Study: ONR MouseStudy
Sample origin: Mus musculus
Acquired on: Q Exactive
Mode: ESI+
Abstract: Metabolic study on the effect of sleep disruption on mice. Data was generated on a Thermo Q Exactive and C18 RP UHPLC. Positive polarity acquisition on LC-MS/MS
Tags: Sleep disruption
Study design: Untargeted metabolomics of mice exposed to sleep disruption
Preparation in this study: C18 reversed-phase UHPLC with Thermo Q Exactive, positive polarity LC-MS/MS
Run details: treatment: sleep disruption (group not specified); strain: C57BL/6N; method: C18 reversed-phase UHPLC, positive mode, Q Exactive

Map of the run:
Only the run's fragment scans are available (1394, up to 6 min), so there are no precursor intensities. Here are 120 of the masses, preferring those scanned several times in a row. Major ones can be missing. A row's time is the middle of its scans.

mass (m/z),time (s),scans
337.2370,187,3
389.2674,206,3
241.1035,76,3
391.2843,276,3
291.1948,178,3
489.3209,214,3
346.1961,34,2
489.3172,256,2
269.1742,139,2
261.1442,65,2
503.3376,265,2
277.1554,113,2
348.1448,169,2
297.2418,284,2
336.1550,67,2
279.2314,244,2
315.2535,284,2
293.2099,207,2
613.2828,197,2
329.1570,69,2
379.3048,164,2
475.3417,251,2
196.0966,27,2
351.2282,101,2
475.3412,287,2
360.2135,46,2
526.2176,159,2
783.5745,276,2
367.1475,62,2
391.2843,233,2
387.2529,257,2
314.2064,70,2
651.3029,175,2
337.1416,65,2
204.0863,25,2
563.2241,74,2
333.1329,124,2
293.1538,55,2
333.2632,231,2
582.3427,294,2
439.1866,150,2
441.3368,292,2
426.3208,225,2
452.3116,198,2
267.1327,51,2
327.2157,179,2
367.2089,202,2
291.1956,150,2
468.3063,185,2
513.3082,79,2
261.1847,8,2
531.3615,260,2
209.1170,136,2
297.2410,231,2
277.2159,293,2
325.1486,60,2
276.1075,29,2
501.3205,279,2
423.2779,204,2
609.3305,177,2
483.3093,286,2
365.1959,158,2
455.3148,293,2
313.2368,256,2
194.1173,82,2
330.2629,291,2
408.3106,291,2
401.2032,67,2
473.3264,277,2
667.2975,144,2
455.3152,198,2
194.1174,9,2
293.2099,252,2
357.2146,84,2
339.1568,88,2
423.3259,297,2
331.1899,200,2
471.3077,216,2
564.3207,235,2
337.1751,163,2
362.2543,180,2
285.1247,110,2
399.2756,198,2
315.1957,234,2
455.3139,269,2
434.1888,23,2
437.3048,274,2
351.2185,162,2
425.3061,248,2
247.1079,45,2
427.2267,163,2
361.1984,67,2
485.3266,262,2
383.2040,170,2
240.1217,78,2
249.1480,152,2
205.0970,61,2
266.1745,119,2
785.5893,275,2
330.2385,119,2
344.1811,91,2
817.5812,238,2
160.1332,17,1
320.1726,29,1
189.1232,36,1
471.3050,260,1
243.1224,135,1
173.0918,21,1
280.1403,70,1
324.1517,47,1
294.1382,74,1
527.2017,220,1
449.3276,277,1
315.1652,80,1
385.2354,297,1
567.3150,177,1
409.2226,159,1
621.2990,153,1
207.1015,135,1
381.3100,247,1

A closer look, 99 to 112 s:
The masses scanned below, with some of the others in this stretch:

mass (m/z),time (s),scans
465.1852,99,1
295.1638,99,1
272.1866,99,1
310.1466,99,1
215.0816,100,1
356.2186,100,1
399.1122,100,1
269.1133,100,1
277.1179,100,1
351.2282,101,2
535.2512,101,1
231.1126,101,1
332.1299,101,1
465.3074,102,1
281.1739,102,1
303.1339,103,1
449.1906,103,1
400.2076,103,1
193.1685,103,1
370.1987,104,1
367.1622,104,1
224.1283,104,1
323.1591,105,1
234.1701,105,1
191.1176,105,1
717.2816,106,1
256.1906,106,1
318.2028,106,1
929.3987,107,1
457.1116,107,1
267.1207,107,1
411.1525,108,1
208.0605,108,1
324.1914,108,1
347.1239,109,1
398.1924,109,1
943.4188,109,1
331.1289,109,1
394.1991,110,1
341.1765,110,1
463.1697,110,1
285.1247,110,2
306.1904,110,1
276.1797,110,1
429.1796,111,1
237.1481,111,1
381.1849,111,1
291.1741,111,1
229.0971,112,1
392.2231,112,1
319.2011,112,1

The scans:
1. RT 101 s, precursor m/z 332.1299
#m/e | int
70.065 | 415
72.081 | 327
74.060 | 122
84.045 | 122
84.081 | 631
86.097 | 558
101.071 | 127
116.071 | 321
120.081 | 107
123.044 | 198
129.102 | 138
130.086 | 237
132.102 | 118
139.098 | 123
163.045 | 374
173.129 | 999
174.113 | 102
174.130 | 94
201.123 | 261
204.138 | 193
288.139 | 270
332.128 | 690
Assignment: By mass alone: 132.102 C6H14NO2+, 130.086 C6H12NO2+, 123.044 C7H7O2+, 120.081 C8H10N+, 116.071 C5H10NO2+, 101.071 C4H9N2O+, 86.097 C5H12N+, 84.081 C5H10N+, 84.045 C4H6NO+, 74.060 C3H8NO+, 72.081 C4H10N+, 70.065 C4H8N+. Often a marker: 86.097 (leucine or isoleucine immonium), 84.081 (lysine or pipecolate immonium), 70.065 (proline immonium); isomers are possible.

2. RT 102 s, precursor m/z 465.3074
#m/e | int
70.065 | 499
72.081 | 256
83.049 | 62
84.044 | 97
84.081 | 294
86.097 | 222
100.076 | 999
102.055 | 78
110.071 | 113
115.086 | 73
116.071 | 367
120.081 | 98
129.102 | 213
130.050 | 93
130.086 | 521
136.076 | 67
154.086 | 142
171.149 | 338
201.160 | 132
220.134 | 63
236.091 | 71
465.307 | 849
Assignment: Likely formula C24H40N4O5 ([M+H]+, ion C24H41N4O5+).
Annotated peaks: 70.065 = C4H8N+ | 72.081 = C4H10N+ | 83.049 = C5H7O+ | 84.044 = C4H6NO+ | 84.081 = C5H10N+ | 86.097 = C5H12N+ | 100.076 = C5H10NO+ | 102.055 = C4H8NO2+ | 110.071 = C5H8N3+ | 115.086 = C5H11N2O+ | 116.071 = C5H10NO2+ | 120.081 = C8H10N+ | 129.102 = C6H13N2O+ | 130.050 = C5H8NO3+ | 130.086 = C6H12NO2+ | 136.076 = C8H10NO+ | 154.086 = C8H12NO2+ | 171.149 = C9H19N2O+ | 201.160 = C10H21N2O2+ | 220.134 = C13H18NO2+ | 236.091 = C12H14NO4+ | 465.307 = precursor
Ranked candidates for C24H40N4O5 [M+H]+: CC(=O)NCCCNCCCCN(CCCNC(=O)C(C)O)C(=O)CCc1ccc(O)cc1 (in silico): 0.11 | not listed: 0.89

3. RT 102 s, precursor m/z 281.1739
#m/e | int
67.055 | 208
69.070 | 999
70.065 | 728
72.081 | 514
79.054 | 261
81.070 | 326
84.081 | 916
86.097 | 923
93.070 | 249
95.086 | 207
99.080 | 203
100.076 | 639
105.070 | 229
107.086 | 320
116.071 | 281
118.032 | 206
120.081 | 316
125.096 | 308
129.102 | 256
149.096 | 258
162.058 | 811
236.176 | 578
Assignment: By mass alone: 129.102 C6H13N2O+, 120.081 C8H10N+, 116.071 C5H10NO2+, 107.086 C8H11+, 105.070 C8H9+, 100.076 C5H10NO+, 99.080 C6H11O+, 95.086 C7H11+, 93.070 C7H9+, 86.097 C5H12N+, 84.081 C5H10N+, 81.070 C6H9+, 79.054 C6H7+, 72.081 C4H10N+, 70.065 C4H8N+, 69.070 C5H9+, 67.055 C5H7+. Often a marker: 120.081 (phenylalanine immonium), 86.097 (leucine or isoleucine immonium), 84.081 (lysine or pipecolate immonium); isomers are possible.

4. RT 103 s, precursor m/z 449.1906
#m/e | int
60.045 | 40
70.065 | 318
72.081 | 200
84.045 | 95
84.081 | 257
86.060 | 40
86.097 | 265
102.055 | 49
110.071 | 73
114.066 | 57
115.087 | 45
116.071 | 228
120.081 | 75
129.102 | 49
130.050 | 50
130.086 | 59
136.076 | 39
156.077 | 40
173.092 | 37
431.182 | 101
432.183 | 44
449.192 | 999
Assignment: Tentative formulas, best first: C22H29N2O8+ 0.74. The first would be C22H28N2O8 as [M+H]+. Under C22H29N2O8+: assigned product ions: 431.182 C22H27N2O7+, 173.092 C7H13N2O3+, 136.076 C8H10NO+, 130.086 C6H12NO2+, 130.050 C5H8NO3+, 129.102 C6H13N2O+, 120.081 C8H10N+, 116.071 C5H10NO2+, 115.087 C5H11N2O+, 102.055 C4H8NO2+, 86.097 C5H12N+, 86.060 C4H8NO+, 84.081 C5H10N+, 84.045 C4H6NO+, 72.081 C4H10N+, 70.065 C4H8N+, 60.045 C2H6NO+.

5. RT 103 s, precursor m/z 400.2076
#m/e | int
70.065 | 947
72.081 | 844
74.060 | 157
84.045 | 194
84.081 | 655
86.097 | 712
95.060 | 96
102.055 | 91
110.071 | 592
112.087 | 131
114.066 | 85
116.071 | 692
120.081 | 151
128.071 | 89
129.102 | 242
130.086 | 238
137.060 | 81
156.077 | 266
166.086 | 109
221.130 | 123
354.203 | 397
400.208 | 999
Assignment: Best ion formula, uncertain: C18H30N3O7+. Another ion of the same compound would help confirm this.
Annotated peaks: 70.065 = C4H8N+ | 72.081 = C4H10N+ | 74.060 = C3H8NO+ | 84.045 = C4H6NO+ | 84.081 = C5H10N+ | 86.097 = C5H12N+ | 95.060 = C5H7N2+ | 102.055 = C4H8NO2+ | 110.071 = C5H8N3+ | 112.087 = C5H10N3+ | 114.066 = C4H8N3O+ | 116.071 = C5H10NO2+ | 120.081 = C8H10N+ | 128.071 = C6H10NO2+ | 129.102 = C6H13N2O+ | 130.086 = C6H12NO2+ | 137.060 = C8H9O2+ | 156.077 = C6H10N3O2+ | 166.086 = C9H12NO2+ | 221.130 = C12H17N2O2+ | 354.203 = C17H28N3O5+ | 400.208 = precursor

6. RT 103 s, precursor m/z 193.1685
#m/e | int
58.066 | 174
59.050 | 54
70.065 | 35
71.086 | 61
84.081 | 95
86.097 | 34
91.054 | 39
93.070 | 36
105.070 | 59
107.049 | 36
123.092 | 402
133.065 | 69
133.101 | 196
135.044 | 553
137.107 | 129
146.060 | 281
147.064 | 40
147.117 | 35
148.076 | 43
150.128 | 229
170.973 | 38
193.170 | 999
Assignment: Composition C12H21N2+; not identified further.
Annotated peaks: 58.066 = C3H8N+ | 70.065 = C4H8N+ | 71.086 = C5H11+ | 84.081 = C5H10N+ | 86.097 = C5H12N+ | 91.054 = C7H7+ | 93.070 = C7H9+ | 105.070 = C8H9+ | 123.092 = C7H11N2+ | 137.107 = C8H13N2+ | 147.117 = C11H15+ | 150.128 = C10H16N+ | 193.170 = precursor

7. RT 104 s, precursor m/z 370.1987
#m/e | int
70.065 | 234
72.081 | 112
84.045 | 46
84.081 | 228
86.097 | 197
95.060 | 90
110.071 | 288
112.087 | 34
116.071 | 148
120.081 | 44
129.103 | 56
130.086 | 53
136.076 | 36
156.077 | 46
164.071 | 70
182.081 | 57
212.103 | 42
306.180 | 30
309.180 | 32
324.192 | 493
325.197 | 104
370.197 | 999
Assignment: Likely formula C17H27N3O6 ([M+H]+, ion C17H28N3O6+). A better scan would help confirm this.
Annotated peaks: 70.065 = C4H8N+ | 72.081 = C4H10N+ | 84.045 = C4H6NO+ | 84.081 = C5H10N+ | 86.097 = C5H12N+ | 95.060 = C5H7N2+ | 110.071 = C5H8N3+ | 112.087 = C5H10N3+ | 116.071 = C5H10NO2+ | 120.081 = C8H10N+ | 129.103 = C6H13N2O+ | 130.086 = C6H12NO2+ | 136.076 = C8H10NO+ | 156.077 = C6H10N3O2+ | 164.071 = C9H10NO2+ | 182.081 = C9H12NO3+ | 212.103 = C9H14N3O3+ | 306.180 = C16H24N3O3+ | 309.180 = C16H25N2O4+ | 324.192 = C16H26N3O4+ | 370.197 = precursor
Ranked candidates for C17H27N3O6 [M+H]+: O=C(O)CCCCCCCCC(O)C(=O)NC(Cc1cnc[nH]1)C(=O)O (in silico): 0.06 | O=C(O)CCCCCCCC(O)CC(=O)NC(Cc1cnc[nH]1)C(=O)O (in silico): 0.04 | not listed: 0.90

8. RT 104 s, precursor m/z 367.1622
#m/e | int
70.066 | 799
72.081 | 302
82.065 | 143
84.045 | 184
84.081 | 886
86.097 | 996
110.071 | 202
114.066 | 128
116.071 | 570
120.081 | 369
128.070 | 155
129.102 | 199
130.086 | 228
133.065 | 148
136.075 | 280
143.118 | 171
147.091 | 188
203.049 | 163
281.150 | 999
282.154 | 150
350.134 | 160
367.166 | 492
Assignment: Best ion formula, uncertain: C16H23N4O6+.
Annotated peaks: 70.066 = C4H8N+ | 72.081 = C4H10N+ | 82.065 = C5H8N+ | 84.045 = C4H6NO+ | 84.081 = C5H10N+ | 86.097 = C5H12N+ | 110.071 = C5H8N3+ | 114.066 = C4H8N3O+ | 116.071 = C5H10NO2+ | 120.081 = C8H10N+ | 128.070 = C6H10NO2+ | 129.102 = C6H13N2O+ | 130.086 = C6H12NO2+ | 133.065 = C9H9O+ | 136.075 = C8H10NO+ | 143.118 = C7H15N2O+ | 147.091 = C9H11N2+ | 281.150 = C14H21N2O4+ | 350.134 = C16H20N3O6+

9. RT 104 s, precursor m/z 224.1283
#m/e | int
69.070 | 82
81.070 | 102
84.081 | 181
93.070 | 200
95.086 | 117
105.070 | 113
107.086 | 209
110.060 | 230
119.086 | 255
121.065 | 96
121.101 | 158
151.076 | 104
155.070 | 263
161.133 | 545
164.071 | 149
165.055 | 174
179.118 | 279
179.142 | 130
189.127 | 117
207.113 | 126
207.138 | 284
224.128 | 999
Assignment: Best ion formula, uncertain: C12H18NO3+.
Annotated peaks: 69.070 = C5H9+ | 81.070 = C6H9+ | 84.081 = C5H10N+ | 93.070 = C7H9+ | 95.086 = C7H11+ | 105.070 = C8H9+ | 107.086 = C8H11+ | 110.060 = C6H8NO+ | 119.086 = C9H11+ | 121.065 = C8H9O+ | 151.076 = C9H11O2+ | 155.070 = C8H11O3+ | 164.071 = C9H10NO2+ | 165.055 = C9H9O3+ | 224.128 = precursor

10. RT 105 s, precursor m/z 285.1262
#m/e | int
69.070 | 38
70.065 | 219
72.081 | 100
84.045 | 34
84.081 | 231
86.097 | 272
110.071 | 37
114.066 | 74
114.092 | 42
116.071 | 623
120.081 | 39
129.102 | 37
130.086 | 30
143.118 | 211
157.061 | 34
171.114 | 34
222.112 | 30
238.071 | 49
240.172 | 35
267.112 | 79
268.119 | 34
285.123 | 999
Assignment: Tentative formulas, best first: C13H21N2O3S+ 0.49. By mass alone: 143.118 C7H15N2O+, 129.102 C6H13N2O+, 120.081 C8H10N+, 116.071 C5H10NO2+, 114.092 C6H12NO+, 86.097 C5H12N+, 84.081 C5H10N+, 84.045 C4H6NO+, 72.081 C4H10N+, 70.065 C4H8N+, 69.070 C5H9+. Often a marker: 86.097 (leucine or isoleucine immonium), 84.081 (lysine or pipecolate immonium), 70.065 (proline immonium); isomers are possible.

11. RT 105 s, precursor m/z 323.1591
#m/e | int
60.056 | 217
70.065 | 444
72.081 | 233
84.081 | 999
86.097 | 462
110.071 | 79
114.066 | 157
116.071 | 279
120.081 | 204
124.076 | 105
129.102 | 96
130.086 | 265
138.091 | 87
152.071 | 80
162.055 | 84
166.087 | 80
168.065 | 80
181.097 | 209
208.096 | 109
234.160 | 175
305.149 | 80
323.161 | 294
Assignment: Tentative formulas, best first: C16H23N2O5+ 0.78. The first would be C16H22N2O5 as [M+H]+. Under C16H23N2O5+: fragment formulas: 305.149 C16H21N2O4+, 208.096 C11H14NO3+, 181.097 C9H13N2O2+, 168.065 C8H10NO3+, 166.087 C9H12NO2+, 162.055 C9H8NO2+, 152.071 C8H10NO2+, 138.091 C8H12NO+, 130.086 C6H12NO2+, 129.102 C6H13N2O+, 124.076 C7H10NO+, 120.081 C8H10N+, 116.071 C5H10NO2+, 86.097 C5H12N+, 84.081 C5H10N+, 72.081 C4H10N+, 70.065 C4H8N+. Precursor loses C8H13NO5 to 120.081.

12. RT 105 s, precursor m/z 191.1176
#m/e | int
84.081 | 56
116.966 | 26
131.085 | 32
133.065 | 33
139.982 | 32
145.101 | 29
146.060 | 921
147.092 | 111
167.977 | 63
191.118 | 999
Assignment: Likely formula C11H14N2O ([M+H]+, ion C11H15N2O+).
Annotated peaks: 84.081 = C5H10N+ | 146.060 = C9H8NO+ | 147.092 = C9H11N2+ | 191.118 = precursor

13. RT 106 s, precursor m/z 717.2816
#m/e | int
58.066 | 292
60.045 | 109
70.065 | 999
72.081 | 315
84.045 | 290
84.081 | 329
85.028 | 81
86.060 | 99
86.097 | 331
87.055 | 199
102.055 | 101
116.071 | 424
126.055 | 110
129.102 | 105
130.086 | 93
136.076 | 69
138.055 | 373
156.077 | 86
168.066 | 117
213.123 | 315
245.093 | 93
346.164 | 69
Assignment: Tentative formulas, best first: C30H45N4O16+ 0.13. By mass alone: 168.066 C8H10NO3+, 138.055 C7H8NO2+, 136.076 C8H10NO+, 130.086 C6H12NO2+, 129.102 C6H13N2O+, 116.071 C5H10NO2+, 102.055 C4H8NO2+, 87.055 C3H7N2O+, 86.097 C5H12N+, 86.060 C4H8NO+, 85.028 C4H5O2+, 84.081 C5H10N+, 84.045 C4H6NO+, 72.081 C4H10N+, 70.065 C4H8N+, 60.045 C2H6NO+, 58.066 C3H8N+. Often a marker: 86.097 (leucine or isoleucine immonium), 84.081 (lysine or pipecolate immonium), 84.045 (glutamate or glutamine fragment); isomers are possible.

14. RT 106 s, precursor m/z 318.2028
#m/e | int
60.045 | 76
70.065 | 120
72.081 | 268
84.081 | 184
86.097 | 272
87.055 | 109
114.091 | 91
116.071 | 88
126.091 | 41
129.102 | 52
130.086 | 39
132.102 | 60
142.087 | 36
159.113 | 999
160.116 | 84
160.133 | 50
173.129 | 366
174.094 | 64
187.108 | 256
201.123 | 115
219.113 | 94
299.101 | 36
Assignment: Likely formula C14H27N3O5 ([M+H]+, ion C14H28N3O5+).
Annotated peaks: 60.045 = C2H6NO+ | 70.065 = C4H8N+ | 72.081 = C4H10N+ | 84.081 = C5H10N+ | 86.097 = C5H12N+ | 87.055 = C3H7N2O+ | 114.091 = C6H12NO+ | 116.071 = C5H10NO2+ | 126.091 = C7H12NO+ | 129.102 = C6H13N2O+ | 132.102 = C6H14NO2+ | 159.113 = C7H15N2O2+ | 160.133 = C8H18NO2+ | 173.129 = C8H17N2O2+ | 187.108 = C8H15N2O3+ | 201.123 = C9H17N2O3+ | 219.113 = C12H15N2O2+
Ranked candidates for C14H27N3O5 [M+H]+: Ser-Val-Ile, CCC(C)C(NC(=O)C(NC(=O)C(N)CO)C(C)C)C(=O)O: 0.20 | Ser-Val-Leu, CC(C)CC(NC(=O)C(NC(=O)C(N)CO)C(C)C)C(=O)O: 0.15 | Ser-Leu-Val, CC(C)CC(NC(=O)C(N)CO)C(=O)NC(C(=O)O)C(C)C: 0.07 | not listed: 0.58

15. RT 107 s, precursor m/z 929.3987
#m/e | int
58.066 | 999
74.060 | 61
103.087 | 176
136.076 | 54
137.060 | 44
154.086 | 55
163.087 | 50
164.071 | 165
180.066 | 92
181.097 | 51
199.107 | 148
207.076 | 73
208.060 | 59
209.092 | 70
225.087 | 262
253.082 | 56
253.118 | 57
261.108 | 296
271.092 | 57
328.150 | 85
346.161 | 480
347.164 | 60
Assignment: By mass alone: 154.086 C8H12NO2+, 136.076 C8H10NO+, 103.087 C4H11N2O+, 74.060 C3H8NO+, 58.066 C3H8N+.

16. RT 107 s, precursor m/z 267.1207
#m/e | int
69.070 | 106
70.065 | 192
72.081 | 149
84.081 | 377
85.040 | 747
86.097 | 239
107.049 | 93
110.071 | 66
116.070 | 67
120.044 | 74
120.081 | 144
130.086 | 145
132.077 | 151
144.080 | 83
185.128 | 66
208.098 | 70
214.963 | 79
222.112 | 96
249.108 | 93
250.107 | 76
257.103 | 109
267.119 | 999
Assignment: Tentative formulas, best first: C10H15N6O3+ 0.37. By mass alone: 144.080 C10H10N+, 120.081 C8H10N+, 116.070 C5H10NO2+, 110.071 C5H8N3+, 86.097 C5H12N+, 85.040 C3H5N2O+, 84.081 C5H10N+, 72.081 C4H10N+, 70.065 C4H8N+, 69.070 C5H9+. Often a marker: 120.081 (phenylalanine immonium), 86.097 (leucine or isoleucine immonium), 84.081 (lysine or pipecolate immonium); isomers are possible.

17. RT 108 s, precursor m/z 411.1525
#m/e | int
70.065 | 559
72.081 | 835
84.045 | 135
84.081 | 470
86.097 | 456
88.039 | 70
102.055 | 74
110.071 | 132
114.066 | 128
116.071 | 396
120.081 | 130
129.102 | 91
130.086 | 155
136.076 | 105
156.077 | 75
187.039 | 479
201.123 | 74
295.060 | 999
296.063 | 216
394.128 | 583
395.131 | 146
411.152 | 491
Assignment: Tentative formulas, best first: C14H27N4O8S+ 0.14. Precursor loses NH3 to 394.128. By mass alone: 136.076 C8H10NO+, 120.081 C8H10N+, 116.071 C5H10NO2+, 114.066 C4H8N3O+, 102.055 C4H8NO2+, 88.039 C3H6NO2+, 86.097 C5H12N+, 84.081 C5H10N+, 84.045 C4H6NO+, 72.081 C4H10N+, 70.065 C4H8N+. Often a marker: 86.097 (leucine or isoleucine immonium), 84.081 (lysine or pipecolate immonium), 70.065 (proline immonium); isomers are possible.

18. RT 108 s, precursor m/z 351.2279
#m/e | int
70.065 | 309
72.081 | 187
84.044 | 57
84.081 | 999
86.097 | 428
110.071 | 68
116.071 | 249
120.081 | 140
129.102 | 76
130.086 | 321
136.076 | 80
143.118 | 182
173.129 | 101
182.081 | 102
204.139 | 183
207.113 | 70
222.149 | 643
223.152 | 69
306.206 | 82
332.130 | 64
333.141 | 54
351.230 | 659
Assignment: Likely formula C19H30N2O4 ([M+H]+, ion C19H31N2O4+).
Annotated peaks: 70.065 = C4H8N+ | 72.081 = C4H10N+ | 84.044 = C4H6NO+ | 84.081 = C5H10N+ | 86.097 = C5H12N+ | 116.071 = C5H10NO2+ | 120.081 = C8H10N+ | 129.102 = C6H13N2O+ | 130.086 = C6H12NO2+ | 136.076 = C8H10NO+ | 143.118 = C7H15N2O+ | 173.129 = C8H17N2O2+ | 182.081 = C9H12NO3+ | 204.139 = C13H18NO+ | 207.113 = C11H15N2O2+ | 222.149 = C13H20NO2+ | 306.206 = C18H28NO3+ | 351.230 = precursor

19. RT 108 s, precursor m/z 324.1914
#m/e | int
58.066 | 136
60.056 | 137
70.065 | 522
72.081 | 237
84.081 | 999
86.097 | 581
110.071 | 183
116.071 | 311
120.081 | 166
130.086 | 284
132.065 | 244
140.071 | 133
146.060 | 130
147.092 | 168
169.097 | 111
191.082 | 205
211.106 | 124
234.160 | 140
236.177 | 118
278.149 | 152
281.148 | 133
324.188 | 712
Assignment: Tentative formulas, best first: C16H26N3O4+ 0.60. The first would be C16H25N3O4 as [M+H]+. Under C16H26N3O4+: peaks explained: 281.148 C14H21N2O4+, 278.149 C14H20N3O3+, 236.177 C13H22N3O+, 234.160 C13H20N3O+, 191.082 C10H11N2O2+, 169.097 C8H13N2O2+, 147.092 C9H11N2+, 146.060 C9H8NO+, 140.071 C7H10NO2+, 132.065 C5H10NO3+, 130.086 C6H12NO2+, 120.081 C8H10N+, 116.071 C5H10NO2+, 110.071 C5H8N3+, 86.097 C5H12N+, 84.081 C5H10N+, 72.081 C4H10N+, 70.065 C4H8N+, 58.066 C3H8N+. Precursor loses C2H6O to 278.149.

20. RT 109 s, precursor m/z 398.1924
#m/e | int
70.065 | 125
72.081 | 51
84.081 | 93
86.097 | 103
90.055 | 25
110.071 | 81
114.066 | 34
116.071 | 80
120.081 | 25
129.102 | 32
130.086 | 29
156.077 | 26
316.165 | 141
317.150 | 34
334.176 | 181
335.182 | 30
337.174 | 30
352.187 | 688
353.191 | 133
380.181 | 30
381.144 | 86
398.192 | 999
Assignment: Best ion formula, uncertain: C18H28N3O7+.
Annotated peaks: 70.065 = C4H8N+ | 72.081 = C4H10N+ | 84.081 = C5H10N+ | 86.097 = C5H12N+ | 110.071 = C5H8N3+ | 114.066 = C4H8N3O+ | 116.071 = C5H10NO2+ | 129.102 = C6H13N2O+ | 130.086 = C6H12NO2+ | 316.165 = C17H22N3O3+ | 317.150 = C17H21N2O4+ | 334.176 = C17H24N3O4+ | 337.174 = C17H25N2O5+ | 352.187 = C17H26N3O5+ | 380.181 = C18H26N3O6+ | 398.192 = precursor

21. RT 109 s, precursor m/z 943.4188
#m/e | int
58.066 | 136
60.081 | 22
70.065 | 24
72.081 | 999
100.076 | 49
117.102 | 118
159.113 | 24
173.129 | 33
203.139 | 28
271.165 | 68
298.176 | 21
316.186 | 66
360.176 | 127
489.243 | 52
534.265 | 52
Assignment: By mass alone: 117.102 C5H13N2O+, 72.081 C4H10N+, 58.066 C3H8N+.

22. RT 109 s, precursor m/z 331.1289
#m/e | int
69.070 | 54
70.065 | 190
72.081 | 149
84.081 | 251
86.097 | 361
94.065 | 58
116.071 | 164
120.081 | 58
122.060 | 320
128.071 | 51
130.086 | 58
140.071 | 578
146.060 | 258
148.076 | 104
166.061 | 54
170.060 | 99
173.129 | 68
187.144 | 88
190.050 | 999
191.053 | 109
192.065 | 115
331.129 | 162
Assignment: Tentative formulas, best first: C17H19N2O5+ 0.88. The first would be C17H18N2O5 as [M+H]+. Under C17H19N2O5+: assigned product ions: 192.065 C10H10NO3+, 190.050 C10H8NO3+, 170.060 C11H8NO+, 148.076 C9H10NO+, 146.060 C9H8NO+, 140.071 C7H10NO2+, 130.086 C6H12NO2+, 128.071 C6H10NO2+, 122.060 C7H8NO+, 120.081 C8H10N+, 116.071 C5H10NO2+, 94.065 C6H8N+, 86.097 C5H12N+, 84.081 C5H10N+, 72.081 C4H10N+, 70.065 C4H8N+, 69.070 C5H9+.

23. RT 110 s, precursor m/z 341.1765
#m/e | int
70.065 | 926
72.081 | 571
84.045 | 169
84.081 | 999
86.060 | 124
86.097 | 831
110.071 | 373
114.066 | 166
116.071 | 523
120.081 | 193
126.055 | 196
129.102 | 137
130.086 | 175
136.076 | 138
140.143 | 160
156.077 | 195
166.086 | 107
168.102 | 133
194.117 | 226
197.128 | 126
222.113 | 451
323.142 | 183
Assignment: By mass alone: 140.143 C9H18N+, 130.086 C6H12NO2+, 129.102 C6H13N2O+, 126.055 C6H8NO2+, 120.081 C8H10N+, 116.071 C5H10NO2+, 114.066 C4H8N3O+, 86.097 C5H12N+, 86.060 C4H8NO+, 84.081 C5H10N+, 84.045 C4H6NO+, 72.081 C4H10N+, 70.065 C4H8N+. Often a marker: 120.081 (phenylalanine immonium), 86.097 (leucine or isoleucine immonium), 84.081 (lysine or pipecolate immonium); isomers are possible.

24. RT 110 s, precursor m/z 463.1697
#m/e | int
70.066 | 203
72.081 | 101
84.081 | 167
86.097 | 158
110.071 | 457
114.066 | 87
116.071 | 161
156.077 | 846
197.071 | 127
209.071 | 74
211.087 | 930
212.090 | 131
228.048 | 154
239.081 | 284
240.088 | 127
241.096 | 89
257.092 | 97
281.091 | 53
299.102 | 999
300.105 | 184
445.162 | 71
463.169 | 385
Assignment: Likely metal adduct ion.

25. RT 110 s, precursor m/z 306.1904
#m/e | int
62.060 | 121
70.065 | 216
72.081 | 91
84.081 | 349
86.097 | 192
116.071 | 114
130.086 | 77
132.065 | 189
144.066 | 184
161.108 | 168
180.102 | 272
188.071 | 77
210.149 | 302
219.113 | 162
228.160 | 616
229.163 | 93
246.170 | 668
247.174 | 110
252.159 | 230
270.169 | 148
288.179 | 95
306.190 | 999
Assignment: Likely formula C14H27NO6 ([M+H]+, ion C14H28NO6+).
Annotated peaks: 62.060 = C2H8NO+ | 70.065 = C4H8N+ | 72.081 = C4H10N+ | 84.081 = C5H10N+ | 86.097 = C5H12N+ | 116.071 = C5H10NO2+ | 130.086 = C6H12NO2+ | 132.065 = C5H10NO3+ | 144.066 = C6H10NO3+ | 210.149 = C12H20NO2+ | 228.160 = C12H22NO3+ | 246.170 = C12H24NO4+ | 252.159 = C14H22NO3+ | 270.169 = C14H24NO4+ | 288.179 = C14H26NO5+ | 306.190 = precursor

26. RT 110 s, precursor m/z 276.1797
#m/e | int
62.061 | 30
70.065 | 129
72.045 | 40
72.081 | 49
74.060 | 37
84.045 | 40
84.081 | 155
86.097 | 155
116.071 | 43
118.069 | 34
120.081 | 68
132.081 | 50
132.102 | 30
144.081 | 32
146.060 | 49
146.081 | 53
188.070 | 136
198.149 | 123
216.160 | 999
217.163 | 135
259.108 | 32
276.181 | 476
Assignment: Likely formula C13H25NO5 ([M+H]+, ion C13H26NO5+).
Annotated peaks: 70.065 = C4H8N+ | 72.081 = C4H10N+ | 84.045 = C4H6NO+ | 84.081 = C5H10N+ | 86.097 = C5H12N+ | 116.071 = C5H10NO2+ | 120.081 = C8H10N+ | 132.081 = C9H10N+ | 146.060 = C9H8NO+ | 146.081 = C6H12NO3+ | 198.149 = C11H20NO2+ | 216.160 = C11H22NO3+ | 276.181 = precursor

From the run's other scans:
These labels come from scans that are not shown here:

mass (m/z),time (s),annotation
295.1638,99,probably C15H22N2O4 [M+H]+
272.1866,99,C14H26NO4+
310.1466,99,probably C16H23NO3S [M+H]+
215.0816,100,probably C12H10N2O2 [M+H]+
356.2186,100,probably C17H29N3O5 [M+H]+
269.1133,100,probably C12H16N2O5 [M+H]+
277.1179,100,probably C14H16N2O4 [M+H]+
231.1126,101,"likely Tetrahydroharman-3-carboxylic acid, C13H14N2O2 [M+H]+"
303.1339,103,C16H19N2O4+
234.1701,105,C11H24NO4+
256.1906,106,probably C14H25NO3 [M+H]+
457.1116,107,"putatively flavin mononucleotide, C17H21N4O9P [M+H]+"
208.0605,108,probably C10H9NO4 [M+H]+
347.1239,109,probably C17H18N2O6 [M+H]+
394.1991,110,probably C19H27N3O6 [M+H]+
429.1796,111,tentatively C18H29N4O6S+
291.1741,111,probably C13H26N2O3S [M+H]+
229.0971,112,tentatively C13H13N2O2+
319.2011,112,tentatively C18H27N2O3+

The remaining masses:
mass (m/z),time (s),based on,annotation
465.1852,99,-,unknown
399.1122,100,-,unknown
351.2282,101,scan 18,probably C19H30N2O4 [M+H]+
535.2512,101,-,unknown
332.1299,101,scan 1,unknown
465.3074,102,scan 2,probably C24H40N4O5 [M+H]+
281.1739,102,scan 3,unknown
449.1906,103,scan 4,unknown
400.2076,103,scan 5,tentatively C18H30N3O7+
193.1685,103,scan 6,C12H21N2+
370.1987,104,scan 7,probably C17H27N3O6 [M+H]+
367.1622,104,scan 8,tentatively C16H23N4O6+
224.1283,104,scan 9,tentatively C12H18NO3+
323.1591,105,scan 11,unknown
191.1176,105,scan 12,probably C11H14N2O [M+H]+
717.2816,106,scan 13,unknown
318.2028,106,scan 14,probably C14H27N3O5 [M+H]+
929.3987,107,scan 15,unknown
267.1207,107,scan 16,unknown
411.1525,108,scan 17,unknown
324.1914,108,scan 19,unknown
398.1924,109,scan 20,tentatively C18H28N3O7+
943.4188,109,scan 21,unknown
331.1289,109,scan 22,unknown
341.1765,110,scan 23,unknown
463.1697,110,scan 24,probably a metal adduct ion
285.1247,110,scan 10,unknown
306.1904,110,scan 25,probably C14H27NO6 [M+H]+
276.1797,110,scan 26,probably C13H25NO5 [M+H]+
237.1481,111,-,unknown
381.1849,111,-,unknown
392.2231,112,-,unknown